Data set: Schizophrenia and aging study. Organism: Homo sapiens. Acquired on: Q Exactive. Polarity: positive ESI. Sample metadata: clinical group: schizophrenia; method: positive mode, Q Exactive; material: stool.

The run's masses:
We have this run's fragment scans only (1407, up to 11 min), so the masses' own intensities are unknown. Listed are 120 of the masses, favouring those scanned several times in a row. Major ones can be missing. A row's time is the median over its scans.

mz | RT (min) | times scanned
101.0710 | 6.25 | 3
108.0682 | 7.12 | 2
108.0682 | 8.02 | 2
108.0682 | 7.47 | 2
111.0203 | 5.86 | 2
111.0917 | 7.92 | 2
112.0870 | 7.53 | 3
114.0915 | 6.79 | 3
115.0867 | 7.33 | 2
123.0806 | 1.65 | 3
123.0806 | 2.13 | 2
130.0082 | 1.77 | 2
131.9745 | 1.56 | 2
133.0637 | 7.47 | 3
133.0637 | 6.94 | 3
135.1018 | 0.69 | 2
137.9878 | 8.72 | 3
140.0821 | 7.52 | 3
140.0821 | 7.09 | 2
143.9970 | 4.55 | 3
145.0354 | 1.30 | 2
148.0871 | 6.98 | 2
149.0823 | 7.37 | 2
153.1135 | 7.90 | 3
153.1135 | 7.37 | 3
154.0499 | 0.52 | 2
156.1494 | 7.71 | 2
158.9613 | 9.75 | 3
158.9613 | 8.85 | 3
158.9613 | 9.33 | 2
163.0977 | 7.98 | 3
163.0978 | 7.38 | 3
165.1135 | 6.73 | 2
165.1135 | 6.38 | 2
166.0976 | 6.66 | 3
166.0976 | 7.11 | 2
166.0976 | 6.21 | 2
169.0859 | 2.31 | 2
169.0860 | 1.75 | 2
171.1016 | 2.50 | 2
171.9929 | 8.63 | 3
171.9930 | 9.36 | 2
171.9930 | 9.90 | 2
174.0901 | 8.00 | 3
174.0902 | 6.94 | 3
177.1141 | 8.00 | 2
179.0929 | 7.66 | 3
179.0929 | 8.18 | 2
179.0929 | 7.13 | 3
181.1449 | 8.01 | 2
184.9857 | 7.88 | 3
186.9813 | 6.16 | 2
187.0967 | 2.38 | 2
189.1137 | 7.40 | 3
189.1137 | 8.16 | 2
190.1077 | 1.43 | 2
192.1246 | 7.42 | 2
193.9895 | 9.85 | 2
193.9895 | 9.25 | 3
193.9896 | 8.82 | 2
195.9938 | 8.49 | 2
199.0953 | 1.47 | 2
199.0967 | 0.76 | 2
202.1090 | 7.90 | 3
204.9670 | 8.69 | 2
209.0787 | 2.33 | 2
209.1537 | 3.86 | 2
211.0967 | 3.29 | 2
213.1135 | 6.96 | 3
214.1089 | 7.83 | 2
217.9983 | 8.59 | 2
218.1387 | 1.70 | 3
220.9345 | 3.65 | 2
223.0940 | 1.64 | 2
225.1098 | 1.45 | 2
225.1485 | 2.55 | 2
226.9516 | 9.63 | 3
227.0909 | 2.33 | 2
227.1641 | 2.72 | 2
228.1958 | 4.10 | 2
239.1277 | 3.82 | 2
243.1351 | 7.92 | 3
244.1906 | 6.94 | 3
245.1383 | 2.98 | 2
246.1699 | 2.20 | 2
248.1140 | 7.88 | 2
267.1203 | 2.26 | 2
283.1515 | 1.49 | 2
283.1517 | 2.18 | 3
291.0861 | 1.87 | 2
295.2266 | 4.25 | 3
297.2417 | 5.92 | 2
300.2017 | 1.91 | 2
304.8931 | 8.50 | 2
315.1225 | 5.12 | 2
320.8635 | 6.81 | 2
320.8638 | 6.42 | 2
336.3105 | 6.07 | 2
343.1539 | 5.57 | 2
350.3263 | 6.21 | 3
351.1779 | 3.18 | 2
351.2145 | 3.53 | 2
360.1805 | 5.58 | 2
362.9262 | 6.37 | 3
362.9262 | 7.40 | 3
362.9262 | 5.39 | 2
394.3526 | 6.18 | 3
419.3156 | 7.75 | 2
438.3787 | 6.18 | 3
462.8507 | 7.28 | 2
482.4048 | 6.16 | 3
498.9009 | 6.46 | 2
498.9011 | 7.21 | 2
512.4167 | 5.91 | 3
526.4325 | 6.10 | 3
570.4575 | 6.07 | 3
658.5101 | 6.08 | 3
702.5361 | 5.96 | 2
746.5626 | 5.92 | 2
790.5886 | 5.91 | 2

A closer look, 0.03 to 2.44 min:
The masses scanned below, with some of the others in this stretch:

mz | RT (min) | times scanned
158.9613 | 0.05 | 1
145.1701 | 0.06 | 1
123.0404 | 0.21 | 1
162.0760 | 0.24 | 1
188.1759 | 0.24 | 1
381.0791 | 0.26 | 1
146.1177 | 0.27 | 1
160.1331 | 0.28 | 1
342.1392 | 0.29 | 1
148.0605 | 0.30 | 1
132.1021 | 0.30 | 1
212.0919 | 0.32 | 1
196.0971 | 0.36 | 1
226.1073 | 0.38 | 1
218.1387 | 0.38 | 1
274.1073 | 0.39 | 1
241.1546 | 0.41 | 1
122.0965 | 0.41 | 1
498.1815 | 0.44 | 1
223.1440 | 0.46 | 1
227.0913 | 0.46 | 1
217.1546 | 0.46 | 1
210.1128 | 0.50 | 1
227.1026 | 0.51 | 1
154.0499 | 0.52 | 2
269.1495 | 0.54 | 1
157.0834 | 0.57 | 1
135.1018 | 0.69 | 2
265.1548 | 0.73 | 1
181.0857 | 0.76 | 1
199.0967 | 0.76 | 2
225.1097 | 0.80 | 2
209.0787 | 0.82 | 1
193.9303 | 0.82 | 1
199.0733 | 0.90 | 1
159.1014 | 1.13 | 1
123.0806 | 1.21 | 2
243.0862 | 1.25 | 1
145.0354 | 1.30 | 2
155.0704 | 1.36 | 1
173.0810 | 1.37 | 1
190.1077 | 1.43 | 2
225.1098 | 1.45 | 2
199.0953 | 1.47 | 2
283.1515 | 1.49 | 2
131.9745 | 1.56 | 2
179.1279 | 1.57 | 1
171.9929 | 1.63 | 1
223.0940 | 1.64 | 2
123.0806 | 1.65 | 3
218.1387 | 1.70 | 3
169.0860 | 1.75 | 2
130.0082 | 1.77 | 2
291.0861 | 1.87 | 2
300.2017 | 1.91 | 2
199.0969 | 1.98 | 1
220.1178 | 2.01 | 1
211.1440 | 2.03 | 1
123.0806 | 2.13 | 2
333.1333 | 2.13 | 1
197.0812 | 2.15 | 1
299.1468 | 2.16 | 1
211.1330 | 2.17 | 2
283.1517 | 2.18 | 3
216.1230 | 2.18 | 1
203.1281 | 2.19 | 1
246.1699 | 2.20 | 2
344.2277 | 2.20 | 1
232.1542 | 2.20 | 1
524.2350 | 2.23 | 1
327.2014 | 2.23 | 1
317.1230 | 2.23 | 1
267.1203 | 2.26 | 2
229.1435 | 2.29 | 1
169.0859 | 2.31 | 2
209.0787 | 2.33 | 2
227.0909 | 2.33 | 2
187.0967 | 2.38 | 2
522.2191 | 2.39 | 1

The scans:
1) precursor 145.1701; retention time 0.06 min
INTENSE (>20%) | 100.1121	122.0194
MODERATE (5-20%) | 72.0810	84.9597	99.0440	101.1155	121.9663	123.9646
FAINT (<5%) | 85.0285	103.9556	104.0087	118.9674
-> Ion C8H21N2+, likely [M+H]+ of C8H20N2; structure open. Estimated probability 0.92. Class: Organonitrogen compounds.
Peak formulas, by exact mass:
- m/z 72.0810 C4H10N+ (loss of C4H11N)
- m/z 100.1121 C6H14N+ (loss of C2H7N)

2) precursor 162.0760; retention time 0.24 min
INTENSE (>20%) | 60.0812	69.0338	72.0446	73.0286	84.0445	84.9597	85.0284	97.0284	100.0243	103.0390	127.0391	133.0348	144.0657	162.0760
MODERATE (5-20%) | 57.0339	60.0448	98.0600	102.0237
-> Ion formula C6H12NO4+; adduct and structure open. Estimated probability 1.00.
Peak formulas, by exact mass:
- m/z 57.0339 C3H5O+
- m/z 60.0448 C2H6NO+
- m/z 60.0812 C3H10N+
- m/z 69.0338 C4H5O+ (loss of C2H7NO3)
- m/z 72.0446 C3H6NO+ (loss of C3H6O3)
- m/z 73.0286 C3H5O2+ (loss of C3H7NO2)
- m/z 84.0445 C4H6NO+ (loss of C2H6O3)
- m/z 85.0284 C4H5O2+ (loss of C2H7NO2)
- m/z 97.0284 C5H5O2+
- m/z 98.0600 C5H8NO+ (loss of CH2O2 + H2O)
- m/z 103.0390 C4H7O3+ (loss of C2H5NO)
- m/z 127.0391 C6H7O3+ (loss of H2O + NH3)
- m/z 144.0657 C6H10NO3+ (loss of H2O)
- m/z 162.0760 C6H12NO4+ (precursor)

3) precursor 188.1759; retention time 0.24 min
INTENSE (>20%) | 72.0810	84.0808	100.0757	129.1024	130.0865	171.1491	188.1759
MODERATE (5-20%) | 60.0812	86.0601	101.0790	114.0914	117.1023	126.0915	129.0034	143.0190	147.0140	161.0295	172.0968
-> [M+H]+ of N1-Acetylspermidine (C9H21N3O); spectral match. N(CCCCN)CCCNC(C)=O. Class: Organic acids and derivatives / Carboximidic acids and derivatives.
Peak formulas, by exact mass:
- m/z 60.0812 C3H10N+
- m/z 72.0810 C4H10N+ (*CCCCN)
- m/z 84.0808 C5H10N+
- m/z 100.0757 C5H10NO+ (*CCCNC(C)=O)
- m/z 114.0914 C6H12NO+ (loss of C3H10N2)
- m/z 117.1023 C5H13N2O+ (*NCCCNC(C)=O)
- m/z 129.1024 C6H13N2O+ (*CNCCCNC(C)=O)
- m/z 171.1491 C9H19N2O+ (loss of NH3)
- m/z 188.1759 C9H22N3O+ (precursor)

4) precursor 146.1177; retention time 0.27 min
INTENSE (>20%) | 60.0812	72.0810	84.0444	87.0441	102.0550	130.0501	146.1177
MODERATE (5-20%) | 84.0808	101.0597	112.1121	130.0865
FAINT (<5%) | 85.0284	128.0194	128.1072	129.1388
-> Ion formula C7H16NO2+; adduct and structure open. Estimated probability 1.00.
Peak formulas, by exact mass:
- m/z 60.0812 C3H10N+ (loss of C4H6O2)
- m/z 72.0810 C4H10N+ (loss of C3H6O2)
- m/z 84.0444 C4H6NO+
- m/z 84.0808 C5H10N+ (loss of C2H6O2)
- m/z 87.0441 C4H7O2+ (loss of C3H9N)
- m/z 101.0597 C5H9O2+ (loss of C2H7N)
- m/z 102.0550 C4H8NO2+ (loss of C3H8)
- m/z 130.0865 C6H12NO2+ (loss of CH4)
- m/z 146.1177 C7H16NO2+ (precursor)

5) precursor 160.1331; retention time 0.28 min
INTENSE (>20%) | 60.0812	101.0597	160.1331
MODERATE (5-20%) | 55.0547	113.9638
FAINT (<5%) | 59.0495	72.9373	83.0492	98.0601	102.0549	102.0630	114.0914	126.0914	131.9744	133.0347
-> Ion formula C8H18NO2+; adduct and structure open. Estimated probability 1.00.
Peak formulas, by exact mass:
- m/z 55.0547 C4H7+
- m/z 60.0812 C3H10N+
- m/z 83.0492 C5H7O+
- m/z 98.0601 C5H8NO+
- m/z 101.0597 C5H9O2+ (loss of C3H9N)
- m/z 102.0549 C4H8NO2+ (loss of C4H10)
- m/z 114.0914 C6H12NO+ (loss of C2H6O)
- m/z 160.1331 C8H18NO2+ (precursor)

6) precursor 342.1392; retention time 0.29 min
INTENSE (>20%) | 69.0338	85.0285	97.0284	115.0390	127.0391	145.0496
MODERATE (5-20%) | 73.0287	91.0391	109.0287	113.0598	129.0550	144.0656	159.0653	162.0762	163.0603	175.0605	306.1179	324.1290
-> Ion C12H24NO10+, likely [M+NH4]+ of C12H20O10; structure open. Estimated probability 0.92.
Structure candidates for C12H20O10 [M+NH4]+, most likely first:
- bis-fructose 2',1:2,1'-dianhydride, OCC1OC2(COC3(CO2)OC(CO)C(O)C3O)C(O)C1O 11%
- OCC1OC(O)C(O)C(O)C1OC1OC2COC(C2O)C1O 10%
- OCC1OC2OCC3(OCC(O)C(O)C3O)OC2C(O)C1O 10%
- OCC1OC2OC3C(OC(CO)C(O)C3O)OC2C(O)C1O 10%
- OCC1OC2OCC3(OC(CO)C(O)C3O)OC2C(O)C1O 9%
- none of these 50%
Peak formulas, by exact mass:
- m/z 69.0338 C4H5O+
- m/z 73.0287 C3H5O2+
- m/z 85.0285 C4H5O2+
- m/z 91.0391 C3H7O3+
- m/z 97.0284 C5H5O2+
- m/z 109.0287 C6H5O2+
- m/z 113.0598 C6H9O2+
- m/z 115.0390 C5H7O3+
- m/z 127.0391 C6H7O3+
- m/z 129.0550 C6H9O3+
- m/z 145.0496 C6H9O4+
- m/z 159.0653 C7H11O4+
- m/z 162.0762 C6H12NO4+
- m/z 163.0603 C6H11O5+
- m/z 175.0605 C7H11O5+
- m/z 306.1179 C12H20NO8+ (loss of 2 H2O)
- m/z 324.1290 C12H22NO9+ (loss of H2O)

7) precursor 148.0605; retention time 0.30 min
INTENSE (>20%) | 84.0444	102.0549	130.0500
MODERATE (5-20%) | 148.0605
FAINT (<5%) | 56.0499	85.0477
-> Neutral formula C5H9NO4 ([M+H]+); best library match glutamic acid, SMILES NC(CCC(=O)O)C(=O)O. Compound class: Organic acids and derivatives / Carboxylic acids and derivatives.
Peak formulas, by exact mass:
- m/z 56.0499 C3H6N+ (loss of C2H4O4)
- m/z 84.0444 C4H6NO+ (loss of CH2O2 + H2O)
- m/z 102.0549 C4H8NO2+ (loss of CH2O2)
- m/z 130.0500 C5H8NO3+ (loss of H2O)
- m/z 148.0605 C5H10NO4+ (precursor)

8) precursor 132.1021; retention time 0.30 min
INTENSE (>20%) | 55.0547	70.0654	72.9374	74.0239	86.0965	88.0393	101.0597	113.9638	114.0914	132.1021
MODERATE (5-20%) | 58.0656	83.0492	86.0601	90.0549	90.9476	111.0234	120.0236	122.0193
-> Ion C6H14NO2+, likely [M+H]+ of C6H13NO2; structure open. Estimated probability 0.94.
Structure candidates for C6H13NO2 [M+H]+, most likely first:
- 5-(methylamino)pentanoic acid, CNCCCCC(=O)O 34%
- none of these 66%
Peak formulas, by exact mass:
- m/z 55.0547 C4H7+ (loss of C2H7NO2)
- m/z 58.0656 C3H8N+ (loss of C3H6O2)
- m/z 70.0654 C4H8N+ (loss of C2H6O2)
- m/z 74.0239 C2H4NO2+ (loss of C4H10)
- m/z 83.0492 C5H7O+
- m/z 86.0601 C4H8NO+ (loss of C2H6O)
- m/z 86.0965 C5H12N+ (loss of CH2O2)
- m/z 88.0393 C3H6NO2+ (loss of C3H8)
- m/z 90.0549 C3H8NO2+ (loss of C3H6)
- m/z 101.0597 C5H9O2+ (loss of CH5N)
- m/z 114.0914 C6H12NO+ (loss of H2O)
- m/z 132.1021 C6H14NO2+ (precursor)

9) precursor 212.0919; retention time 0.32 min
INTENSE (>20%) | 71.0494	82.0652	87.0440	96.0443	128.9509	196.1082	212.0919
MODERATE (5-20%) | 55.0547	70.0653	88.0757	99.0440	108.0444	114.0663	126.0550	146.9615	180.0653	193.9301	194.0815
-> Ion formula C10H14NO4+; adduct and structure open. Estimated probability 0.98.
Peak formulas, by exact mass:
- m/z 55.0547 C4H7+
- m/z 70.0653 C4H8N+
- m/z 71.0494 C4H7O+
- m/z 82.0652 C5H8N+
- m/z 87.0440 C4H7O2+
- m/z 88.0757 C4H10NO+
- m/z 96.0443 C5H6NO+
- m/z 99.0440 C5H7O2+
- m/z 108.0444 C6H6NO+
- m/z 126.0550 C6H8NO2+ (loss of C4H6O2)
- m/z 180.0653 C9H10NO3+ (loss of CH4O)
- m/z 194.0815 C10H12NO3+ (loss of H2O)
- m/z 212.0919 C10H14NO4+ (precursor)

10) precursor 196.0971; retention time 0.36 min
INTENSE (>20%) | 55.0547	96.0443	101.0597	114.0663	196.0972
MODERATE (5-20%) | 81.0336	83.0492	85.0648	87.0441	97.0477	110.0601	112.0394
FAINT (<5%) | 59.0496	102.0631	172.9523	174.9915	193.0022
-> Ion formula C10H14NO3+; adduct and structure open. Estimated probability 0.99.
Structure candidates for C10H13NO3 [M+H]+, most likely first:
- 5-(4-oxo-1-pyridinyl)pentanoic acid, O=C(O)CCCCn1ccc(=O)cc1 14%
- O=C([O-])CCCC[n+]1cccc(O)c1 (in silico) 3%
- none of these 83%
Peak formulas, by exact mass:
- m/z 55.0547 C4H7+
- m/z 81.0336 C5H5O+
- m/z 83.0492 C5H7O+
- m/z 85.0648 C5H9O+
- m/z 87.0441 C4H7O2+
- m/z 96.0443 C5H6NO+
- m/z 101.0597 C5H9O2+ (loss of C5H5NO)
- m/z 110.0601 C6H8NO+ (loss of C4H6O2)
- m/z 112.0394 C5H6NO2+ (loss of C5H8O)
- m/z 196.0972 C10H14NO3+ (precursor)

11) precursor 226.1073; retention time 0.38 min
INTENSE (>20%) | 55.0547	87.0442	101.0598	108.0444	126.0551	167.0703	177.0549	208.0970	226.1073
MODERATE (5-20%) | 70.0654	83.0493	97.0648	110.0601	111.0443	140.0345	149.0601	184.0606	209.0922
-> Ion formula C11H16NO4+; adduct and structure open. Estimated probability 0.99.
Peak formulas, by exact mass:
- m/z 55.0547 C4H7+
- m/z 70.0654 C4H8N+
- m/z 83.0493 C5H7O+
- m/z 87.0442 C4H7O2+
- m/z 97.0648 C6H9O+
- m/z 101.0598 C5H9O2+
- m/z 108.0444 C6H6NO+
- m/z 110.0601 C6H8NO+
- m/z 111.0443 C6H7O2+
- m/z 126.0551 C6H8NO2+
- m/z 140.0345 C6H6NO3+ (loss of C5H10O)
- m/z 149.0601 C9H9O2+ (loss of C2H7NO2)
- m/z 167.0703 C9H11O3+ (loss of C2H5NO)
- m/z 177.0549 C10H9O3+
- m/z 184.0606 C8H10NO4+ (loss of C3H6)
- m/z 208.0970 C11H14NO3+ (loss of H2O)
- m/z 226.1073 C11H16NO4+ (precursor)

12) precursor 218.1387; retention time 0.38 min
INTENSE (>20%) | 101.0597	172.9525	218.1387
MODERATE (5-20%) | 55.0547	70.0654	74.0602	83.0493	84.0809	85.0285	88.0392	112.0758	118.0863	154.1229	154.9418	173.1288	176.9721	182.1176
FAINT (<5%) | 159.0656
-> Ion formula C10H20NO4+; adduct and structure open. Estimated probability 0.99.
Peak formulas, by exact mass:
- m/z 55.0547 C4H7+
- m/z 70.0654 C4H8N+
- m/z 74.0602 C3H8NO+
- m/z 83.0493 C5H7O+
- m/z 84.0809 C5H10N+
- m/z 85.0285 C4H5O2+
- m/z 88.0392 C3H6NO2+
- m/z 101.0597 C5H9O2+
- m/z 112.0758 C6H10NO+
- m/z 118.0863 C5H12NO2+
- m/z 154.1229 C9H16NO+ (loss of CH2O2 + H2O)
- m/z 159.0656 C7H11O4+ (loss of C3H9N)
- m/z 182.1176 C10H16NO2+ (loss of 2 H2O)
- m/z 218.1387 C10H20NO4+ (precursor)

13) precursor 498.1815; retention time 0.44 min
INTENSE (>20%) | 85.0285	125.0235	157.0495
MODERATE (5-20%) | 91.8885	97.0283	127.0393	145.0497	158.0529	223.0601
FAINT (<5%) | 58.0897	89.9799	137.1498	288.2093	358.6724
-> Ion C19H32NO14+, likely [M+NH4]+ of C19H28O14; structure open. Estimated probability 0.98.
Structure candidates for C19H28O14 [M+NH4]+, most likely first:
- COc1cc(OC2OC(COC3OC(CO)C(O)C(O)C3O)C(O)C(O)C2O)cc(O)c1O (in silico) 9%
- COc1c(O)cc(OC2OC(COC3OC(CO)C(O)C(O)C3O)C(O)C(O)C2O)cc1O (in silico) 4%
- none of these 87%
Peak formulas, by exact mass:
- m/z 85.0285 C4H5O2+
- m/z 97.0283 C5H5O2+
- m/z 125.0235 C6H5O3+
- m/z 127.0393 C6H7O3+
- m/z 145.0497 C6H9O4+
- m/z 157.0495 C7H9O4+
- m/z 223.0601 C11H11O5+

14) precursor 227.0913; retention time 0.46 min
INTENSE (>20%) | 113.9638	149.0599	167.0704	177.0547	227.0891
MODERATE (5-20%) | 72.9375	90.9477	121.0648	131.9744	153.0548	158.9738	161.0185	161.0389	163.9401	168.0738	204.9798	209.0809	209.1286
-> Ion C11H15O5+, likely [M+H]+ of C11H14O5; structure open. Estimated probability 0.91.
Peak formulas, by exact mass:
- m/z 121.0648 C8H9O+
- m/z 149.0599 C9H9O2+ (loss of C2H6O3)
- m/z 153.0548 C8H9O3+ (loss of C3H6O2)
- m/z 167.0704 C9H11O3+ (loss of C2H4O2)
- m/z 177.0547 C10H9O3+
- m/z 209.0809 C11H13O4+ (loss of H2O)
- m/z 227.0891 C11H15O5+ (precursor)

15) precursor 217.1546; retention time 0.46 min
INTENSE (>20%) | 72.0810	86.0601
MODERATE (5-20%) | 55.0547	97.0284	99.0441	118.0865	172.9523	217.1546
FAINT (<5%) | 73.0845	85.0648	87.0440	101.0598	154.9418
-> Ion C10H21N2O3+, likely [M+H]+ of C10H20N2O3; structure open. Estimated probability 0.96. Class: Carboxylic acids and derivatives.
Structure candidates for C10H20N2O3 [M+H]+, most likely first:
- Valylvaline, CC(C)C(N)C(=O)NC(C(=O)O)C(C)C 19%
- none of these 81%
Peak formulas, by exact mass:
- m/z 55.0547 C4H7+
- m/z 72.0810 C4H10N+
- m/z 86.0601 C4H8NO+
- m/z 97.0284 C5H5O2+
- m/z 99.0441 C5H7O2+
- m/z 101.0598 C5H9O2+
- m/z 118.0865 C5H12NO2+ (loss of C5H9NO)
- m/z 217.1546 C10H21N2O3+ (precursor)

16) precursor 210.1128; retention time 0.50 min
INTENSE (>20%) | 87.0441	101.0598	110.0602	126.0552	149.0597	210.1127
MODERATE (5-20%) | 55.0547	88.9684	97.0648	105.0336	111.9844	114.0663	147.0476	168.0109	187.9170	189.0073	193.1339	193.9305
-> Ion formula C11H16NO3+; adduct and structure open. Estimated probability 0.99.
Peak formulas, by exact mass:
- m/z 55.0547 C4H7+
- m/z 87.0441 C4H7O2+
- m/z 97.0648 C6H9O+
- m/z 101.0598 C5H9O2+
- m/z 105.0336 C7H5O+
- m/z 110.0602 C6H8NO+
- m/z 126.0552 C6H8NO2+ (loss of C5H8O)
- m/z 149.0597 C9H9O2+ (loss of C2H7NO)
- m/z 210.1127 C11H16NO3+ (precursor)

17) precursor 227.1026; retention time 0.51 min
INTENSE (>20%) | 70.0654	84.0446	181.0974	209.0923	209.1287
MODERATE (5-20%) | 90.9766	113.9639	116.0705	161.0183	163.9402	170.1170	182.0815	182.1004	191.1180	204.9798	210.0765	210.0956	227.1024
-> Ion C10H15N2O4+, likely [M+H]+ of C10H14N2O4; structure open. Estimated probability 0.93. Class: Carboxylic acids and derivatives.
Structure candidates for C10H14N2O4 [M+H]+, most likely first:
- Cyclo(Pro-Glu), O=C(O)CCC1NC(=O)C2CCCN2C1=O 42%
- none of these 58%
Peak formulas, by exact mass:
- m/z 70.0654 C4H8N+
- m/z 84.0446 C4H6NO+
- m/z 116.0705 C5H10NO2+
- m/z 181.0974 C9H13N2O2+ (loss of CH2O2)
- m/z 182.0815 C9H12NO3+ (loss of CH3NO)
- m/z 209.0923 C10H13N2O3+ (loss of H2O)
- m/z 210.0765 C10H12NO4+ (loss of NH3)
- m/z 227.1024 C10H15N2O4+ (precursor)

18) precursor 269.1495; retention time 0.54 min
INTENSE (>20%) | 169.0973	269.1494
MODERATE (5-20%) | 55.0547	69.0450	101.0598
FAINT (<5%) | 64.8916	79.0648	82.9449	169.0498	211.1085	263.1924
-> Ion formula C13H21N2O4+; adduct and structure open. This ion alone may not settle the call. Estimated probability 0.95.
Peak formulas, by exact mass:
- m/z 55.0547 C4H7+
- m/z 69.0450 C3H5N2+
- m/z 101.0598 C5H9O2+
- m/z 169.0498 C8H9O4+
- m/z 169.0973 C8H13N2O2+
- m/z 211.1085 C10H15N2O3+ (loss of C3H6O)
- m/z 269.1494 C13H21N2O4+ (precursor)

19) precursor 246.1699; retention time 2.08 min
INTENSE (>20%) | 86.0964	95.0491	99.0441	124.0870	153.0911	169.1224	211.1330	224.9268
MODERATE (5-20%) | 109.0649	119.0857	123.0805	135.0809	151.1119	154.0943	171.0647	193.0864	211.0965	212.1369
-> Ion formula C12H24NO4+; adduct and structure open. Estimated probability 1.00.
Peak formulas, by exact mass:
- m/z 95.0491 C6H7O+
- m/z 99.0441 C5H7O2+
- m/z 109.0649 C7H9O+
- m/z 119.0857 C9H11+
- m/z 123.0805 C8H11O+
- m/z 135.0809 C9H11O+
- m/z 151.1119 C10H15O+
- m/z 153.0911 C9H13O2+
- m/z 169.1224 C10H17O2+ (loss of C2H7NO2)
- m/z 211.1330 C12H19O3+ (loss of H2O + NH3)

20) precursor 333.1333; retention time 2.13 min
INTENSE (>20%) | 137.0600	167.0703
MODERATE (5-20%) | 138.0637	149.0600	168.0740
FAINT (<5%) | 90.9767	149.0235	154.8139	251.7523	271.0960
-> Ion formula C18H21O6+; adduct and structure open. Estimated probability 1.00.
Peak formulas, by exact mass:
- m/z 137.0600 C8H9O2+
- m/z 149.0600 C9H9O2+
- m/z 167.0703 C9H11O3+

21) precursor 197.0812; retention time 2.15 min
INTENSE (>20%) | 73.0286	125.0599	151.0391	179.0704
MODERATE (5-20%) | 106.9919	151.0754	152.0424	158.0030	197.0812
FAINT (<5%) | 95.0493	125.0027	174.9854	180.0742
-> Ion C10H13O4+, likely [M+H]+ of C10H12O4; structure open. Estimated probability 0.99. Class: Organooxygen compounds.
Structure candidates for C10H12O4 [M+H]+, most likely first:
- beta-Hydroxypropiovanillone, COc1cc(C(=O)CCO)ccc1O 12%
- none of these 88%
Peak formulas, by exact mass:
- m/z 73.0286 C3H5O2+
- m/z 125.0599 C7H9O2+ (loss of C3H4O2)
- m/z 151.0391 C8H7O3+ (loss of C2H6O)
- m/z 151.0754 C9H11O2+ (loss of CH2O2)
- m/z 179.0704 C10H11O3+ (loss of H2O)
- m/z 197.0812 C10H13O4+ (precursor)

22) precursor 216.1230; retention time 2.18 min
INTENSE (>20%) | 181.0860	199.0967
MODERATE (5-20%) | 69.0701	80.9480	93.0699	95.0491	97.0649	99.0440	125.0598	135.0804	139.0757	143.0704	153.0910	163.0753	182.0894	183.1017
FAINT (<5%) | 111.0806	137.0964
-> Ion formula C10H18NO4+; adduct and structure open. Estimated probability 1.00.
Peak formulas, by exact mass:
- m/z 69.0701 C5H9+
- m/z 93.0699 C7H9+
- m/z 95.0491 C6H7O+
- m/z 97.0649 C6H9O+
- m/z 99.0440 C5H7O2+
- m/z 111.0806 C7H11O+
- m/z 125.0598 C7H9O2+ (loss of C3H9NO2)
- m/z 135.0804 C9H11O+
- m/z 137.0964 C9H13O+ (loss of CH5NO3)
- m/z 139.0757 C8H11O2+ (loss of C2H7NO2)
- m/z 143.0704 C7H11O3+ (loss of C3H7NO)
- m/z 153.0910 C9H13O2+ (loss of CH5NO2)
- m/z 163.0753 C10H11O2+ (loss of 2 H2O + NH3)
- m/z 181.0860 C10H13O3+ (loss of H2O + NH3)
- m/z 199.0967 C10H15O4+ (loss of NH3)

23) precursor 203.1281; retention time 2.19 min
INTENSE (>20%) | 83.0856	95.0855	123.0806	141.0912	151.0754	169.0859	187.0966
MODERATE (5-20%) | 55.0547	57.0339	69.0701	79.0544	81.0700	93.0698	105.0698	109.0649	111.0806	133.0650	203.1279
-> Ion formula C10H19O4+; adduct and structure open. Estimated probability 0.98.
Peak formulas, by exact mass:
- m/z 55.0547 C4H7+
- m/z 57.0339 C3H5O+
- m/z 69.0701 C5H9+
- m/z 79.0544 C6H7+
- m/z 81.0700 C6H9+
- m/z 83.0856 C6H11+
- m/z 93.0698 C7H9+
- m/z 95.0855 C7H11+
- m/z 105.0698 C8H9+
- m/z 109.0649 C7H9O+
- m/z 111.0806 C7H11O+ (loss of C3H8O3)
- m/z 123.0806 C8H11O+
- m/z 133.0650 C9H9O+
- m/z 141.0912 C8H13O2+ (loss of C2H6O2)
- m/z 151.0754 C9H11O2+
- m/z 169.0859 C9H13O3+
- m/z 187.0966 C9H15O4+ (loss of CH4)
- m/z 203.1279 C10H19O4+ (precursor)

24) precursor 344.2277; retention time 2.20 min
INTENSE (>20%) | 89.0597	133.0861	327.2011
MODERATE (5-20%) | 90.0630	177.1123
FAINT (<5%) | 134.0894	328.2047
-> [M+NH4]+ of C14H30O8: heptaethylene glycol, OCCOCCOCCOCCOCCOCCOCCO. Estimated probability 0.96. Class: Organooxygen compounds.
Structure candidates for C14H30O8 [M+NH4]+, most likely first:
- heptaethylene glycol, OCCOCCOCCOCCOCCOCCOCCO 96%
- none of these 4%
Peak formulas, by exact mass:
- m/z 89.0597 C4H9O2+ (*CCOCCO)
- m/z 133.0861 C6H13O3+ (*CCOCCOCCO)
- m/z 177.1123 C8H17O4+ (*CCOCCOCCOCCO)
- m/z 327.2011 C14H31O8+ (loss of NH3)

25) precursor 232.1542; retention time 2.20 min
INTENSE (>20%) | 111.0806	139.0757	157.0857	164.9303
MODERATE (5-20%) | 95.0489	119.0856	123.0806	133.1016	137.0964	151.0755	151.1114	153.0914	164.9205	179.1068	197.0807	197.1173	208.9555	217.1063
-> Ion C11H22NO4+, likely [M+NH4]+ of C11H18O4; structure open. Estimated probability 0.95.
Structure candidates for C11H18O4 [M+NH4]+, most likely first:
- 8-oxo-8-prop-2-enoxyoctanoic acid, C=CCOC(=O)CCCCCCC(=O)O 8%
- 1,5-dioxacyclotridecane-6,13-dione, O=C1CCCCCCC(=O)OCCCO1 8%
- 2-methyl-1,4-dioxacyclododecane-5,12-dione, CC1COC(=O)CCCCCCC(=O)O1 5%
- none of these 79%
Peak formulas, by exact mass:
- m/z 95.0489 C6H7O+
- m/z 111.0806 C7H11O+
- m/z 119.0856 C9H11+
- m/z 123.0806 C8H11O+
- m/z 133.1016 C10H13+
- m/z 137.0964 C9H13O+
- m/z 139.0757 C8H11O2+
- m/z 151.0755 C9H11O2+
- m/z 151.1114 C10H15O+
- m/z 153.0914 C9H13O2+
- m/z 157.0857 C8H13O3+ (loss of C3H9NO)
- m/z 179.1068 C11H15O2+ (loss of 2 H2O + NH3)
- m/z 197.1173 C11H17O3+ (loss of H2O + NH3)

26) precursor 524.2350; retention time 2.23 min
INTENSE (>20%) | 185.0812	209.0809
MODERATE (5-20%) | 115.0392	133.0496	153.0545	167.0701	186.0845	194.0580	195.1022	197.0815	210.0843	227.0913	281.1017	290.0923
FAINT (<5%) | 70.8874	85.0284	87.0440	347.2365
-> Ion C22H38NO13+, likely [M+NH4]+ of C22H34O13; structure open. Estimated probability 0.97.
Peak formulas, by exact mass:
- m/z 87.0440 C4H7O2+
- m/z 115.0392 C5H7O3+
- m/z 133.0496 C5H9O4+
- m/z 153.0545 C8H9O3+
- m/z 167.0701 C9H11O3+
- m/z 185.0812 C9H13O4+
- m/z 195.1022 C11H15O3+
- m/z 197.0815 C10H13O4+
- m/z 209.0809 C11H13O4+
- m/z 227.0913 C11H15O5+
- m/z 281.1017 C14H17O6+

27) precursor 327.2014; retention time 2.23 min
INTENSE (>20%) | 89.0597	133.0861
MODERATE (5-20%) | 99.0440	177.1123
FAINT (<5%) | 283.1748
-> Appears at about the same time as scan 24, and the two masses fit one molecule, C14H30O8, as [M+NH4]+ there and [M+H]+ here. [M+H]+ of C14H30O8: heptaethylene glycol, OCCOCCOCCOCCOCCOCCOCCO. Estimated probability 0.98. Class: Organooxygen compounds.
Structure candidates for C14H30O8 [M+H]+, most likely first:
- heptaethylene glycol, OCCOCCOCCOCCOCCOCCOCCO 98%
- none of these 2%
Peak formulas, by exact mass:
- m/z 89.0597 C4H9O2+ (*CCOCCO)
- m/z 99.0440 C5H7O2+
- m/z 133.0861 C6H13O3+ (*CCOCCOCCO)
- m/z 177.1123 C8H17O4+ (*CCOCCOCCOCCO)

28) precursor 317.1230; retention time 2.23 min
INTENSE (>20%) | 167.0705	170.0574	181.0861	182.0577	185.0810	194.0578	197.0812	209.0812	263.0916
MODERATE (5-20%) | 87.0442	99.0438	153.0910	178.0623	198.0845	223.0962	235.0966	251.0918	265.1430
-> Ion C14H21O8+, likely [M+H]+ of C14H20O8; structure open. Estimated probability 0.92.
Peak formulas, by exact mass:
- m/z 87.0442 C4H7O2+
- m/z 99.0438 C5H7O2+
- m/z 153.0910 C9H13O2+
- m/z 167.0705 C9H11O3+
- m/z 170.0574 C8H10O4+•
- m/z 178.0623 C10H10O3+•
- m/z 181.0861 C10H13O3+
- m/z 182.0577 C9H10O4+•
- m/z 185.0810 C9H13O4+
- m/z 194.0578 C10H10O4+•
- m/z 197.0812 C10H13O4+
- m/z 209.0812 C11H13O4+
- m/z 223.0962 C12H15O4+ (loss of C2H6O4)
- m/z 235.0966 C13H15O4+
- m/z 251.0918 C13H15O5+
- m/z 263.0916 C14H15O5+ (loss of 3 H2O)

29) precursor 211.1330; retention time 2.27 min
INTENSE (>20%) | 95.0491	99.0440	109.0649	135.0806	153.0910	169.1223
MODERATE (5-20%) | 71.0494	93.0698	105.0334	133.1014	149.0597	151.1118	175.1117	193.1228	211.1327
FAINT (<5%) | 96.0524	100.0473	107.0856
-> Ion formula C12H19O3+; adduct and structure open. Estimated probability 1.00.
Peak formulas, by exact mass:
- m/z 71.0494 C4H7O+
- m/z 93.0698 C7H9+
- m/z 95.0491 C6H7O+
- m/z 99.0440 C5H7O2+
- m/z 105.0334 C7H5O+
- m/z 107.0856 C8H11+
- m/z 109.0649 C7H9O+
- m/z 133.1014 C10H13+ (loss of C2H6O3)
- m/z 135.0806 C9H11O+ (loss of C3H8O2)
- m/z 149.0597 C9H9O2+
- m/z 151.1118 C10H15O+ (loss of C2H4O2)
- m/z 153.0910 C9H13O2+ (loss of C3H6O)
- m/z 169.1223 C10H17O2+ (loss of C2H2O)
- m/z 175.1117 C12H15O+ (loss of 2 H2O)
- m/z 193.1228 C12H17O2+ (loss of H2O)
- m/z 211.1327 C12H19O3+ (precursor)

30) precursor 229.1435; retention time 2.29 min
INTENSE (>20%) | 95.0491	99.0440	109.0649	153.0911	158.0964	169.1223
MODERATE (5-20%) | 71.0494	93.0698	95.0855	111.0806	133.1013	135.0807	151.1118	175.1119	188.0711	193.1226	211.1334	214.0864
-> Ion C12H21O4+, likely [M+H]+ of C12H20O4; structure open. Estimated probability 0.96.
Structure candidates for C12H20O4 [M+H]+, most likely first:
- 11-hydroxydodecane-2,5,8-trione, CC(=O)CCC(=O)CCC(=O)CCC(C)O 10%
- none of these 90%
Peak formulas, by exact mass:
- m/z 71.0494 C4H7O+
- m/z 93.0698 C7H9+
- m/z 95.0491 C6H7O+
- m/z 95.0855 C7H11+
- m/z 99.0440 C5H7O2+
- m/z 109.0649 C7H9O+
- m/z 111.0806 C7H11O+
- m/z 133.1013 C10H13+
- m/z 135.0807 C9H11O+
- m/z 151.1118 C10H15O+ (loss of C2H6O3)
- m/z 153.0911 C9H13O2+ (loss of C3H8O2)
- m/z 169.1223 C10H17O2+ (loss of C2H4O2)
- m/z 175.1119 C12H15O+ (loss of 3 H2O)
- m/z 193.1226 C12H17O2+ (loss of 2 H2O)
- m/z 211.1334 C12H19O3+ (loss of H2O)

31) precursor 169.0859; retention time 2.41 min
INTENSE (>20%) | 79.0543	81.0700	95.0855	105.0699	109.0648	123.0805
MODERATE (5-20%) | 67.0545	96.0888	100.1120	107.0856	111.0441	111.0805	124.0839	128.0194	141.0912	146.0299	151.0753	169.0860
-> Ion formula C9H13O3+; adduct and structure open. Estimated probability 1.00.
Peak formulas, by exact mass:
- m/z 67.0545 C5H7+
- m/z 79.0543 C6H7+ (loss of C3H6O3)
- m/z 81.0700 C6H9+ (loss of C3H4O3)
- m/z 95.0855 C7H11+ (loss of C2H2O3)
- m/z 105.0699 C8H9+ (loss of CH2O2 + H2O)
- m/z 107.0856 C8H11+ (loss of CH2O3)
- m/z 109.0648 C7H9O+ (loss of C2H4O2)
- m/z 111.0441 C6H7O2+ (loss of C3H6O)
- m/z 111.0805 C7H11O+ (loss of C2H2O2)
- m/z 123.0805 C8H11O+ (loss of CH2O2)
- m/z 141.0912 C8H13O2+ (loss of CO)
- m/z 151.0753 C9H11O2+ (loss of H2O)
- m/z 169.0860 C9H13O3+ (precursor)

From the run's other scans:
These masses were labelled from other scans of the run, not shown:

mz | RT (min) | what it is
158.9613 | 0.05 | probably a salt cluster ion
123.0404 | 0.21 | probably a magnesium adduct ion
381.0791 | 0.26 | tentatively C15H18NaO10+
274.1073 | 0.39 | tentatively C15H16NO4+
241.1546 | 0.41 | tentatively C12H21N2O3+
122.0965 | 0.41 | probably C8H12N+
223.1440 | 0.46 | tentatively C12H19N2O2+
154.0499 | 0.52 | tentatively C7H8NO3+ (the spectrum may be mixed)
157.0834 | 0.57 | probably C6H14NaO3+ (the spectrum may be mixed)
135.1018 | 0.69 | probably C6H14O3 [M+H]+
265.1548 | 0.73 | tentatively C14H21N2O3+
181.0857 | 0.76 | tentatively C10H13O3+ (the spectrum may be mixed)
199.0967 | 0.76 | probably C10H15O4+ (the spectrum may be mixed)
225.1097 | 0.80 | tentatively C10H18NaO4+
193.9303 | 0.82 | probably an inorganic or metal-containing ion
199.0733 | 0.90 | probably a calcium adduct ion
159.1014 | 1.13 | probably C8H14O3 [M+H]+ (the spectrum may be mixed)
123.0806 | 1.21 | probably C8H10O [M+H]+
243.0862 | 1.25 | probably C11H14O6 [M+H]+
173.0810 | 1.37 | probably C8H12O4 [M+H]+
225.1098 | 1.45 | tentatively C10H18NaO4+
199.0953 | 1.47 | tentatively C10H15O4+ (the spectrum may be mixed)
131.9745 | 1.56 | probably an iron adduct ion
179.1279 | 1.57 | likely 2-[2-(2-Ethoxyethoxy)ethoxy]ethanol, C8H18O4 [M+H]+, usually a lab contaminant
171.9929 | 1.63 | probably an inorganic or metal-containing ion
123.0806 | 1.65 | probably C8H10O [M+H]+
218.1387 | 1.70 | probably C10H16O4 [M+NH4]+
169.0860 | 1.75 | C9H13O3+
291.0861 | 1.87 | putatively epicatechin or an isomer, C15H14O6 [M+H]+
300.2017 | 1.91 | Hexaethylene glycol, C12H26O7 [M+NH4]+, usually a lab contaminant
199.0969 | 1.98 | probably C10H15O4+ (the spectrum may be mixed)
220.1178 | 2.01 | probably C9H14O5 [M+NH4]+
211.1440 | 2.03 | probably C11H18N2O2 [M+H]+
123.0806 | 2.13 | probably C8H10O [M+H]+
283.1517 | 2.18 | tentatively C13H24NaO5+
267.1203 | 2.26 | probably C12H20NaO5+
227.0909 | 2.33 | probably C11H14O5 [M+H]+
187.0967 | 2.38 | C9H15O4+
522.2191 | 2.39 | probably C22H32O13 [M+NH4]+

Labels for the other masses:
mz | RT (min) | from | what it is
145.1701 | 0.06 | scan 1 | probably C8H20N2 [M+H]+
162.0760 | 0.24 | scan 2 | C6H12NO4+
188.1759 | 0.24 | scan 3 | putatively N1-Acetylspermidine, C9H21N3O [M+H]+
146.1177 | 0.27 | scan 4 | C7H16NO2+
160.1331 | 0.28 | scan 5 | C8H18NO2+
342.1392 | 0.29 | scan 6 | probably C12H20O10 [M+NH4]+
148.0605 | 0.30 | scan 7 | putatively glutamic acid, C5H9NO4 [M+H]+
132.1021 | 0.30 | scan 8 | probably C6H13NO2 [M+H]+
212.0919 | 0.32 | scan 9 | C10H14NO4+
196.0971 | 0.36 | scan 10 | C10H14NO3+
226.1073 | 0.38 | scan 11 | C11H16NO4+
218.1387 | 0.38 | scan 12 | C10H20NO4+
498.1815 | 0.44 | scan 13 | probably C19H28O14 [M+NH4]+
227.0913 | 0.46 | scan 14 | probably C11H14O5 [M+H]+
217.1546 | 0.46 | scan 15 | probably C10H20N2O3 [M+H]+
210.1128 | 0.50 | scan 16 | C11H16NO3+
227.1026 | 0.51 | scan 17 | probably C10H14N2O4 [M+H]+
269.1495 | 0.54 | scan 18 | probably C13H21N2O4+
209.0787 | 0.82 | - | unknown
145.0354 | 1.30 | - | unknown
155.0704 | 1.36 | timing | probably [M+H-H2O]+ of the molecule that gives 173.0810 (C8H12O4)
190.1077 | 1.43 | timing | probably [M+NH4]+ of the molecule that gives 173.0810 (C8H12O4)
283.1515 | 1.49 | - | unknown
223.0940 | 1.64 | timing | probably [M+Na]+ of the molecule that gives 218.1387 (C10H16O4)
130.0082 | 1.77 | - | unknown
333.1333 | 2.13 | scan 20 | C18H21O6+
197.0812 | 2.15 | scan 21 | probably C10H12O4 [M+H]+
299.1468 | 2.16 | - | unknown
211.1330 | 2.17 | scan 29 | C12H19O3+
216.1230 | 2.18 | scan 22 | C10H18NO4+
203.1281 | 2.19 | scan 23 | C10H19O4+
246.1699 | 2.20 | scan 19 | C12H24NO4+
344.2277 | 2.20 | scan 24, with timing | probably [M+NH4]+ of the molecule that gives 327.2014 (heptaethylene glycol), usually a lab contaminant
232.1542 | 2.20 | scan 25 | probably C11H18O4 [M+NH4]+
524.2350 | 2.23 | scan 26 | probably C22H34O13 [M+NH4]+
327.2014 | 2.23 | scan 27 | heptaethylene glycol, C14H30O8 [M+H]+, usually a lab contaminant
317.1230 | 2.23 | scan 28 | probably C14H20O8 [M+H]+
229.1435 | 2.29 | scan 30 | probably C12H20O4 [M+H]+
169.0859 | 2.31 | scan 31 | C9H13O3+
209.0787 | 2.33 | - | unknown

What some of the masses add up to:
- At 1.37 min, 3 masses probably come from one molecule, C8H12O4: 173.0810 [M+H]+, 190.1077 [M+NH4]+ and 155.0704 [M+H-H2O]+.
- At 1.70 min, 2 masses probably come from one molecule, C10H16O4: 218.1387 [M+NH4]+ and 223.0940 [M+Na]+.
- At 2.23 min, 2 masses probably come from one molecule, heptaethylene glycol (C14H30O8), usually a lab contaminant: 327.2014 [M+H]+ and 344.2277 [M+NH4]+.